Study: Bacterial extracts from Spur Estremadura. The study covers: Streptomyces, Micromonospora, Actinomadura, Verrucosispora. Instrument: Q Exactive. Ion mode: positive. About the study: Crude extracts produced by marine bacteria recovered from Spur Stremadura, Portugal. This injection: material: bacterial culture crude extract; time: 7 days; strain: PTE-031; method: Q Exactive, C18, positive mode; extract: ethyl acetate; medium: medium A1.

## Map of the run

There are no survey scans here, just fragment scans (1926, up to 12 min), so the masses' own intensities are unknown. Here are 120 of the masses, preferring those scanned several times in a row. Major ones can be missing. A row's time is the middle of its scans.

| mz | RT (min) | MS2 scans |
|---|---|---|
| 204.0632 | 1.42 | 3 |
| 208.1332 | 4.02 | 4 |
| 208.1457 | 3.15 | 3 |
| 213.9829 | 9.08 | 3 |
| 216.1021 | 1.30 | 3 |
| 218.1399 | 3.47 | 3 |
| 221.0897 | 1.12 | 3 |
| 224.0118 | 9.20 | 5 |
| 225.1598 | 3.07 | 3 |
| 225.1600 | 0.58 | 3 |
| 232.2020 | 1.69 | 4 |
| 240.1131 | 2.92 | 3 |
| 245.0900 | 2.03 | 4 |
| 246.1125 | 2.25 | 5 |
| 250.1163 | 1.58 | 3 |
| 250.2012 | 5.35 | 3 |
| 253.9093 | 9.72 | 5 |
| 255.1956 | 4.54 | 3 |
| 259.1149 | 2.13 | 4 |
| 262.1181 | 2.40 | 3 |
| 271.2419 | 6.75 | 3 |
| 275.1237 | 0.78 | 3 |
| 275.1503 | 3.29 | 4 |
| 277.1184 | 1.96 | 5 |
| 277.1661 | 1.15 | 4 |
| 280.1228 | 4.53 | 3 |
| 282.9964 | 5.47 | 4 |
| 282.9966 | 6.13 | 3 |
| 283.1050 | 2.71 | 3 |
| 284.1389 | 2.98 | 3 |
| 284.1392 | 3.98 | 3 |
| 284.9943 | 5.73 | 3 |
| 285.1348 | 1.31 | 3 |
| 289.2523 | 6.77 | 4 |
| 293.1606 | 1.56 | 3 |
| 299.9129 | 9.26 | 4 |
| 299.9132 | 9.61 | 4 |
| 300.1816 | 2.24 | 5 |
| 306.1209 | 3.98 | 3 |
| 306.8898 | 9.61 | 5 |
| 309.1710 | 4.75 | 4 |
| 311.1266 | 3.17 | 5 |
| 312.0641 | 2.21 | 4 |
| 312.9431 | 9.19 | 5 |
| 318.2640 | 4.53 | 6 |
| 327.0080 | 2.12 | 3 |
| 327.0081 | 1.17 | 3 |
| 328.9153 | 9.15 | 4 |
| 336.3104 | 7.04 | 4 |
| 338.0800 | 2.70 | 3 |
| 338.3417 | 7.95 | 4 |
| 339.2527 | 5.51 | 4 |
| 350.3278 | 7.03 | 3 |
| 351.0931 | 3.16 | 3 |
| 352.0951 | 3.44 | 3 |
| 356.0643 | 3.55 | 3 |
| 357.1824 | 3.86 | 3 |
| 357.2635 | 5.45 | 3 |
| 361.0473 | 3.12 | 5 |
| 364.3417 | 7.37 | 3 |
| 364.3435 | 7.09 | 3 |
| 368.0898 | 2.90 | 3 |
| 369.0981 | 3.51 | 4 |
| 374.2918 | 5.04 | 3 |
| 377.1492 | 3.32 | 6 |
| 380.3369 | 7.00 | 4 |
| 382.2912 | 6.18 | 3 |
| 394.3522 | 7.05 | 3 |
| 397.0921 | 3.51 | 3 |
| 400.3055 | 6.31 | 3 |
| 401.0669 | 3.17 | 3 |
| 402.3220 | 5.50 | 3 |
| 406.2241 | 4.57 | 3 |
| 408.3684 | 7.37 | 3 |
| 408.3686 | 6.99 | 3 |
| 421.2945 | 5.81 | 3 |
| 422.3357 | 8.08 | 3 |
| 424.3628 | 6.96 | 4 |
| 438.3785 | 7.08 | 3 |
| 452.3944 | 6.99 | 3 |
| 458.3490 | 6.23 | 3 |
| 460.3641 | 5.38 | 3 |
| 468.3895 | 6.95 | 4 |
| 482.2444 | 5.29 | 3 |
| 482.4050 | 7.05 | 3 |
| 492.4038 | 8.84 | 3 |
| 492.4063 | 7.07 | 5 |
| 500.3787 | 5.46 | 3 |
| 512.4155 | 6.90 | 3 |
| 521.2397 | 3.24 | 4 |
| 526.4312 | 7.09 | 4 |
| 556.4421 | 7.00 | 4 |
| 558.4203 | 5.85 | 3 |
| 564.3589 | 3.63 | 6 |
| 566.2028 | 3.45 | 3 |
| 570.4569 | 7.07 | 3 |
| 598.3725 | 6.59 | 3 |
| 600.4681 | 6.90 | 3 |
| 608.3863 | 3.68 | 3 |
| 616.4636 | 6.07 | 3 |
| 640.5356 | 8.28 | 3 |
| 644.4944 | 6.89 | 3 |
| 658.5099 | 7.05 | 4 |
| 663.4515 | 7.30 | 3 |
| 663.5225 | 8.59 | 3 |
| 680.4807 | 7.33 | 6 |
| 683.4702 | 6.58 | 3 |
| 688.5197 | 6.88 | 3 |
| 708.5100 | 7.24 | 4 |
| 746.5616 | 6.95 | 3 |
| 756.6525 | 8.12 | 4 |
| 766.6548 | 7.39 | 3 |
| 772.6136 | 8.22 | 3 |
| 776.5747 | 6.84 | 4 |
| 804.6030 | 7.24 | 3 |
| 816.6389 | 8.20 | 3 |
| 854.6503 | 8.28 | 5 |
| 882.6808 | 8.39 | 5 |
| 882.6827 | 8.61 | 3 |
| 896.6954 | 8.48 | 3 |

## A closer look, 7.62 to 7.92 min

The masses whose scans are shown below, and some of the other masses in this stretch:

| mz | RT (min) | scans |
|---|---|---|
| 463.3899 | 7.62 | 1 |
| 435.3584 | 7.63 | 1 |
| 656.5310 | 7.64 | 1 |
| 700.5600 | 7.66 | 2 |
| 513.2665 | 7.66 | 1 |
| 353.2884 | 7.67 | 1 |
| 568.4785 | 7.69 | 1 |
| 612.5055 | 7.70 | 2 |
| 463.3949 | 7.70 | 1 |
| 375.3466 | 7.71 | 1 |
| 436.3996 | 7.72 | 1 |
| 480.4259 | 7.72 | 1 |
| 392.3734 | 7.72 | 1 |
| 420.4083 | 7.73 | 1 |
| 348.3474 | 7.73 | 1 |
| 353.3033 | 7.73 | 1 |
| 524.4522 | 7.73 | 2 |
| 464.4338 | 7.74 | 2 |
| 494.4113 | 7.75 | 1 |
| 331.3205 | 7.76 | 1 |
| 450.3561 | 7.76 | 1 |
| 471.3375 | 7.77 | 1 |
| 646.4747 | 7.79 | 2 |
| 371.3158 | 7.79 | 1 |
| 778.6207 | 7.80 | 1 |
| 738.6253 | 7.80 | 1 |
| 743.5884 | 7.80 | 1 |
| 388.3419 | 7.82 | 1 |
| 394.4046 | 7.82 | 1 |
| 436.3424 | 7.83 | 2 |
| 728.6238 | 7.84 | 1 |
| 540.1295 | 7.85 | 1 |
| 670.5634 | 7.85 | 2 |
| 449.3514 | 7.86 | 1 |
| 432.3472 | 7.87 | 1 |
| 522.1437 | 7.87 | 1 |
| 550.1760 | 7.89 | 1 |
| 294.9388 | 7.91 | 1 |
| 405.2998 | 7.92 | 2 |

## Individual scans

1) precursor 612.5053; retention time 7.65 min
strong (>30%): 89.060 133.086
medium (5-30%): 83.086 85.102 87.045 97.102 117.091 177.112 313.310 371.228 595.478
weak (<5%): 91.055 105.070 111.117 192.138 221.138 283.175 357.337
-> Tentatively CCCCCCCCCCCCCCCCOCCOCCOCCOCCOCCOCCOCCOCCO or a related isomer (C32H66O9, [M+NH4]+). Class: Organooxygen compounds.
Peaks: 595.478 C32H67O9+ (NH3 lost) | 371.228 C16H35O9+ | 313.310 C20H41O2+ | 117.091 C6H13O2+ | 111.117 C8H15+ | 97.102 C7H13+ | 87.045 C4H7O2+ | 85.102 C6H13+ | 83.086 C6H11+

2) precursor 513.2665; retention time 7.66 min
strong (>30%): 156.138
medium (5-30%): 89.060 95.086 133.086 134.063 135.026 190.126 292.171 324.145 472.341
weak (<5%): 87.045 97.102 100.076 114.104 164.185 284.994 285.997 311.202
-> Low-mass fragments fit 95.086 C7H11+, 89.060 C4H9O2+.

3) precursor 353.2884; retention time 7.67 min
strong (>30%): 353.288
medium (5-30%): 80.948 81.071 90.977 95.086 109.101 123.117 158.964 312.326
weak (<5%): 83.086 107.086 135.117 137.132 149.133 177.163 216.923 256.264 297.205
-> Low-mass fragments fit 149.133 C11H17+, 137.132 C10H17+, 135.117 C10H15+, 123.117 C9H15+, 109.101 C8H13+, 107.086 C8H11+, 95.086 C7H11+, 83.086 C6H11+, 81.071 C6H9+.

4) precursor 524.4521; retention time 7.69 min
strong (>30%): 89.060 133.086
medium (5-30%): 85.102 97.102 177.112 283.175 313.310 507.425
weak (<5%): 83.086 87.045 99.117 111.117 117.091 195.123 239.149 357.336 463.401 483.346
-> Tentatively CCCCCCCCCCCCCCCCOCCOCCOCCOCCOCCOCCO or a related isomer (C28H58O7, [M+NH4]+). Class: Organooxygen compounds.
Peaks: 507.425 C28H59O7+ (NH3 lost) | 283.175 C12H27O7+ | 97.102 C7H13+ | 85.102 C6H13+ | 83.086 C6H11+

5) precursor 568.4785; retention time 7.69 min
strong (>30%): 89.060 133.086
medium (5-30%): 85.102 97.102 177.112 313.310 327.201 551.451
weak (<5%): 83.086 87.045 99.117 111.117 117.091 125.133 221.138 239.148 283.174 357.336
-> Tentatively CCCCCCCCCCCCCCCCOCCOCCOCCOCCOCCOCCOCCO or a related isomer (C30H62O8, [M+NH4]+). Class: Organooxygen compounds.
Peaks: 551.451 C30H63O8+ (NH3 lost) | 327.201 C14H31O8+ | 117.091 C6H13O2+ | 111.117 C8H15+ | 97.102 C7H13+ | 85.102 C6H13+ | 83.086 C6H11+

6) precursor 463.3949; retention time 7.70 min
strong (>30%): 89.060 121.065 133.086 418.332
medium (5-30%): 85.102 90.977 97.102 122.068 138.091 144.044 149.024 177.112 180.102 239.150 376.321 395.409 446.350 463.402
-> Low-mass fragments fit 97.102 C7H13+, 89.060 C4H9O2+, 85.102 C6H13+.

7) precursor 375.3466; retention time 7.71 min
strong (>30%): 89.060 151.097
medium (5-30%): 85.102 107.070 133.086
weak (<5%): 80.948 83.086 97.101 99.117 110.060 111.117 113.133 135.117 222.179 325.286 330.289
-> Likely 2-[2-(2-hexadecoxyethoxy)ethoxy]ethanol, CCCCCCCCCCCCCCCCOCCOCCOCCO or a close isomer (C22H46O4, [M+H]+). Class: Organooxygen compounds.
Peaks: 151.097 C6H15O4+ | 107.070 C4H11O3+ | 85.102 C6H13+

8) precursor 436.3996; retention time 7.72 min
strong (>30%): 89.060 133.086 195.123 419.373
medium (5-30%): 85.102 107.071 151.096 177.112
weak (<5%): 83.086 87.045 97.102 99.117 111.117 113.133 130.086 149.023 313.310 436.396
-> Likely 2-[2-[2-(2-hexadecoxyethoxy)ethoxy]ethoxy]ethanol, CCCCCCCCCCCCCCCCOCCOCCOCCOCCO or a close isomer (C24H50O5, [M+NH4]+). Class: Organooxygen compounds.
Peaks: 436.396 C24H54NO5+ precursor | 419.373 C24H51O5+ (NH3 lost) | 195.123 C8H19O5+ | 151.096 C6H15O4+ | 107.071 C4H11O3+ | 97.102 C7H13+ | 85.102 C6H13+

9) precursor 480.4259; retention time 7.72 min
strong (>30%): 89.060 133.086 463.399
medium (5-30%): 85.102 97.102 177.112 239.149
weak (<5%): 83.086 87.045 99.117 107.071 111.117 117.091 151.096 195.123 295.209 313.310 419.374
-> Tentatively 2-[2-[2-[2-(2-hexadecoxyethoxy)ethoxy]ethoxy]ethoxy]ethanol, CCCCCCCCCCCCCCCCOCCOCCOCCOCCOCCO or a related isomer (C26H54O6, [M+NH4]+). Class: Organooxygen compounds.
Peaks: 463.399 C26H55O6+ (NH3 lost) | 239.149 C10H23O6+ | 151.096 C6H15O4+ | 97.102 C7H13+ | 85.102 C6H13+ | 83.086 C6H11+

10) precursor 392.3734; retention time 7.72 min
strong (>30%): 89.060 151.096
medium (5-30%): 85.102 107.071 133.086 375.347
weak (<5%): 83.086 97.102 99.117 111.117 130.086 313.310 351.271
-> Elutes with scan 7, and the two masses fit one molecule, C22H46O4, as [M+H]+ there and [M+NH4]+ here. Likely 2-[2-(2-hexadecoxyethoxy)ethoxy]ethanol, CCCCCCCCCCCCCCCCOCCOCCOCCO or a close isomer (C22H46O4, [M+NH4]+). Class: Organooxygen compounds.
Peaks: 375.347 C22H47O4+ (NH3 lost) | 151.096 C6H15O4+ | 107.071 C4H11O3+ | 85.102 C6H13+

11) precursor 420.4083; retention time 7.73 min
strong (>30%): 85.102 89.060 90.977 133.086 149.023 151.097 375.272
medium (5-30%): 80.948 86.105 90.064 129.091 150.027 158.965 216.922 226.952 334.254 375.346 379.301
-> Low-mass fragments fit 89.060 C4H9O2+, 85.102 C6H13+.

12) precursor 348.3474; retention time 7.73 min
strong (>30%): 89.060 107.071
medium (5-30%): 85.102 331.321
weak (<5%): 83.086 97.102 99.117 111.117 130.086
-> C20H46NO3+; most likely C20H42O3 as [M+NH4]+. No structure assigned. Class: Organooxygen compounds.
Possible structures for C20H42O3 [M+NH4]+ (probability): 0.45 2-(2-hexadecoxyethoxy)ethanol, CCCCCCCCCCCCCCCCOCCOCCO | 0.55 other
Peaks: 331.321 C20H43O3+ (NH3 lost) | 107.071 C4H11O3+ | 85.102 C6H13+

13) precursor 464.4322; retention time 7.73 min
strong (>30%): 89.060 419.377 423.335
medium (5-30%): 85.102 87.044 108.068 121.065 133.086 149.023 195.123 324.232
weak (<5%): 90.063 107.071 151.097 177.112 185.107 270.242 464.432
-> Low-mass fragments fit 89.060 C4H9O2+, 87.044 C4H7O2+, 85.102 C6H13+.

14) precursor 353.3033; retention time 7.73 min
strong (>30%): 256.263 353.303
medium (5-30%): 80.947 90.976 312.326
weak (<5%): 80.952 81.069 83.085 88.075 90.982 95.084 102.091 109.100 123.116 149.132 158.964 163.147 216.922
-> Comes out with scan 12, and together they fit one molecule, C20H42O3, as [M+NH4]+ there and [M+Na]+ here. That would make the ion C20H42NaO3+.

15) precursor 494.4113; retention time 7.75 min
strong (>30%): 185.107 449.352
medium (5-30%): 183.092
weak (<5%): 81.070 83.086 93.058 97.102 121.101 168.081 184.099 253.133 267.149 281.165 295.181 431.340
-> Ion formula probably C32H52N3O+.
Peaks: 449.352 C30H45N2O+ (C2H7N lost) | 185.107 C12H13N2+ | 183.092 C12H11N2+

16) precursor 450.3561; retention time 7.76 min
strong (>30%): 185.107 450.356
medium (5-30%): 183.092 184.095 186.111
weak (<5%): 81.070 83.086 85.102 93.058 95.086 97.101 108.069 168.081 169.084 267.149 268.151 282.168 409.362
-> Low-mass fragments fit 83.086 C6H11+.

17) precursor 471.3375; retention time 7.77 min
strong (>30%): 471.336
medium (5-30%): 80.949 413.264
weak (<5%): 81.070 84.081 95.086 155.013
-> Low-mass fragments fit 95.086 C7H11+, 84.081 C5H10N+, 81.070 C6H9+.

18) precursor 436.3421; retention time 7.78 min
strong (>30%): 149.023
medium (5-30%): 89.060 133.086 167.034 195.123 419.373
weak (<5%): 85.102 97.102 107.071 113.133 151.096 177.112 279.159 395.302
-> Ion formula probably C26H46NO4+. Class: Benzene and substituted derivatives.
Possible structures for C26H42O4 [M+NH4]+ (probability): 0.10 Octyl decyl phthalate, CCCCCCCCCCOC(=O)c1ccccc1C(=O)OCCCCCCCC | 0.03 Dinonyl phthalate, CCCCCCCCCOC(=O)c1ccccc1C(=O)OCCCCCCCCC | 0.87 other
Peaks: 167.034 C8H7O4+ | 149.023 C8H5O3+

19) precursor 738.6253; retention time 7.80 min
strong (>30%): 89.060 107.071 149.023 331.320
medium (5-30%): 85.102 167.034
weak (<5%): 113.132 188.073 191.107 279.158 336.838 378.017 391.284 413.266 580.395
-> Low-mass fragments fit 107.071 C4H11O3+, 89.060 C4H9O2+, 85.102 C6H13+.

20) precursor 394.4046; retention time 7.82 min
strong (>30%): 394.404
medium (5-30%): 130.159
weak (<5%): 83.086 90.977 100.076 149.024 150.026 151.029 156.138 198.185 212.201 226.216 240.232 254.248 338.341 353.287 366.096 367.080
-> C26H52NO+; most likely C26H51NO as [M+H]+. No structure assigned. Class: Fatty Acyls.
Possible structures for C26H51NO [M+H]+ (probability): 0.47 N-octyloctadec-9-enamide, CCCCCCCCC=CCCCCCCCC(=O)NCCCCCCCC | 0.14 N,N-dibutyloctadec-9-enamide, CCCCCCCCC=CCCCCCCCC(=O)N(CCCC)CCCC | 0.39 other
Peaks: 394.404 C26H52NO+ precursor | 338.341 C22H44NO+ (C4H8 lost) | 254.248 C16H32NO+ | 240.232 C15H30NO+ | 226.216 C14H28NO+ | 212.201 C13H26NO+ | 198.185 C12H24NO+ | 156.138 C9H18NO+ | 130.159 C8H20N+ | 100.076 C5H10NO+ | 83.086 C6H11+

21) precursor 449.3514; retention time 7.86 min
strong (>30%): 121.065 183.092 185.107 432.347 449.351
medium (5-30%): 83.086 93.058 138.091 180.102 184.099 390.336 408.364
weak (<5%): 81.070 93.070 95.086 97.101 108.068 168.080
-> Low-mass fragments fit 83.086 C6H11+. Tentative formulas, best first: C25H45N4O3+, score 0.23.

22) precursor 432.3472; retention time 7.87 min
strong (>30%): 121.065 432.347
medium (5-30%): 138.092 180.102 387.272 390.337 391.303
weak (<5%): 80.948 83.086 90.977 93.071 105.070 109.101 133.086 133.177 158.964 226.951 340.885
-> Ion formula probably C27H46NO3+. This ion alone may not settle the call.
Peaks: 432.347 C27H46NO3+ precursor | 390.337 C25H44NO2+ (C2H2O lost) | 180.102 C10H14NO2+ | 138.092 C8H12NO+ | 121.065 C8H9O+

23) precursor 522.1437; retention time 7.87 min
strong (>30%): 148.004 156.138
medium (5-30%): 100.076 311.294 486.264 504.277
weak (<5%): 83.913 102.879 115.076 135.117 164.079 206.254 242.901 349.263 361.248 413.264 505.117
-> Tentative formulas, best first: C20H28NO15+, score 0.25; C24H28NO10S+, score 0.21.

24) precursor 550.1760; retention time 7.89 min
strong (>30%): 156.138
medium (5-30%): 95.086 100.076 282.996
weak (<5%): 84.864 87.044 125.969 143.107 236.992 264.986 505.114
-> Low-mass fragments fit 100.076 C5H10NO+, 95.086 C7H11+. Tentative formulas, best first: C26H32NO10S+, score 0.13.

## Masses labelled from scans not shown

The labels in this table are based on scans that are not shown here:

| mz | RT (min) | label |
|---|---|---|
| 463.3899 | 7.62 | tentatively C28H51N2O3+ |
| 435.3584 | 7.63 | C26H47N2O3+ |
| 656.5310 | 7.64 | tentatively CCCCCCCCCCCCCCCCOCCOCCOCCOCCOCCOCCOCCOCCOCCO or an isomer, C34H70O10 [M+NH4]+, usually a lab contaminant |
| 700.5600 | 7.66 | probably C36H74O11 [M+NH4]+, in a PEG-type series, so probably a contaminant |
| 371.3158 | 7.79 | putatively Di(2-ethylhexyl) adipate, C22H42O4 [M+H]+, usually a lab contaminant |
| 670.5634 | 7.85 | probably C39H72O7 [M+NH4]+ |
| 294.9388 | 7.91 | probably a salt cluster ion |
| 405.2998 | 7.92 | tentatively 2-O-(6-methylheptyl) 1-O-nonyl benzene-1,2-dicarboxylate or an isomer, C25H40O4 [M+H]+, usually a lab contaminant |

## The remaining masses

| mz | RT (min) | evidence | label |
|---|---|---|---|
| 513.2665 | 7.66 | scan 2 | not assigned |
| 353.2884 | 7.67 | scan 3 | not assigned |
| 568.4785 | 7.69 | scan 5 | tentatively CCCCCCCCCCCCCCCCOCCOCCOCCOCCOCCOCCOCCO or an isomer, C30H62O8 [M+NH4]+, usually a lab contaminant |
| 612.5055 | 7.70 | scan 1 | tentatively CCCCCCCCCCCCCCCCOCCOCCOCCOCCOCCOCCOCCOCCO or an isomer, C32H66O9 [M+NH4]+, usually a lab contaminant |
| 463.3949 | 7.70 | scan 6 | not assigned |
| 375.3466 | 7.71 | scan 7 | likely 2-[2-(2-hexadecoxyethoxy)ethoxy]ethanol or an isomer, C22H46O4 [M+H]+, usually a lab contaminant |
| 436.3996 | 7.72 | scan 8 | likely 2-[2-[2-(2-hexadecoxyethoxy)ethoxy]ethoxy]ethanol or an isomer, C24H50O5 [M+NH4]+, usually a lab contaminant |
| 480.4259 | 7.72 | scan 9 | tentatively 2-[2-[2-[2-(2-hexadecoxyethoxy)ethoxy]ethoxy]ethoxy]ethanol or an isomer, C26H54O6 [M+NH4]+, usually a lab contaminant |
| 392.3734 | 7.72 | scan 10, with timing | probably [M+NH4]+ of the molecule that gives 375.3466 (likely 2-[2-(2-hexadecoxyethoxy)ethoxy]ethanol or an isomer), usually a lab contaminant |
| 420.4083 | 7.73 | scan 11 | not assigned |
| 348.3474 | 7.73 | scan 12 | probably C20H42O3 [M+NH4]+, in a PEG-type series, so probably a contaminant |
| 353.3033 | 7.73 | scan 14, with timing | probably [M+Na]+ of the molecule that gives 348.3474 (C20H42O3), in a PEG-type series, so probably a contaminant |
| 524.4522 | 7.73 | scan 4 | tentatively CCCCCCCCCCCCCCCCOCCOCCOCCOCCOCCOCCO or an isomer, C28H58O7 [M+NH4]+, usually a lab contaminant |
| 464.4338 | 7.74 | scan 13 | not assigned |
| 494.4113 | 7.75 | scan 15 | tentatively C32H52N3O+ |
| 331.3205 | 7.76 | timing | probably [M+H]+ of the molecule that gives 348.3474 (C20H42O3), in a PEG-type series, so probably a contaminant |
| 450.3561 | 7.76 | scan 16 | not assigned |
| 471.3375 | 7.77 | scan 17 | not assigned |
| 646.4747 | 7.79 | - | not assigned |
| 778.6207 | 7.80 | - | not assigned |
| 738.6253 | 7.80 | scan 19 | not assigned |
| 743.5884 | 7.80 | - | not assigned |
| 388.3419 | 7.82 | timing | probably [M+NH4]+ of the molecule that gives 371.3158 (putatively Di(2-ethylhexyl) adipate), usually a lab contaminant |
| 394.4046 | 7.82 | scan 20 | probably C26H51NO [M+H]+ |
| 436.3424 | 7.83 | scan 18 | tentatively C26H46NO4+ |
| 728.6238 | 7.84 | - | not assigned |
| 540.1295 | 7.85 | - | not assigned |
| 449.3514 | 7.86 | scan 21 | not assigned |
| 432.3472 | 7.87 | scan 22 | tentatively C27H46NO3+ |
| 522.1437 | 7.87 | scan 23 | not assigned |
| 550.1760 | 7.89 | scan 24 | not assigned |

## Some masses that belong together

- At 7.71 min, 2 masses probably come from one molecule, likely 2-[2-(2-hexadecoxyethoxy)ethoxy]ethanol or an isomer (C22H46O4), usually a lab contaminant: 375.3466 [M+H]+ and 392.3734 [M+NH4]+.
- At 7.73 min, 3 masses probably come from one molecule, C20H42O3, in a PEG-type series, so probably a contaminant: 348.3474 [M+NH4]+, 331.3205 [M+H]+ and 353.3033 [M+Na]+.
- At 7.79 min, 2 masses probably come from one molecule, putatively Di(2-ethylhexyl) adipate (C22H42O4), usually a lab contaminant: 371.3158 [M+H]+ and 388.3419 [M+NH4]+.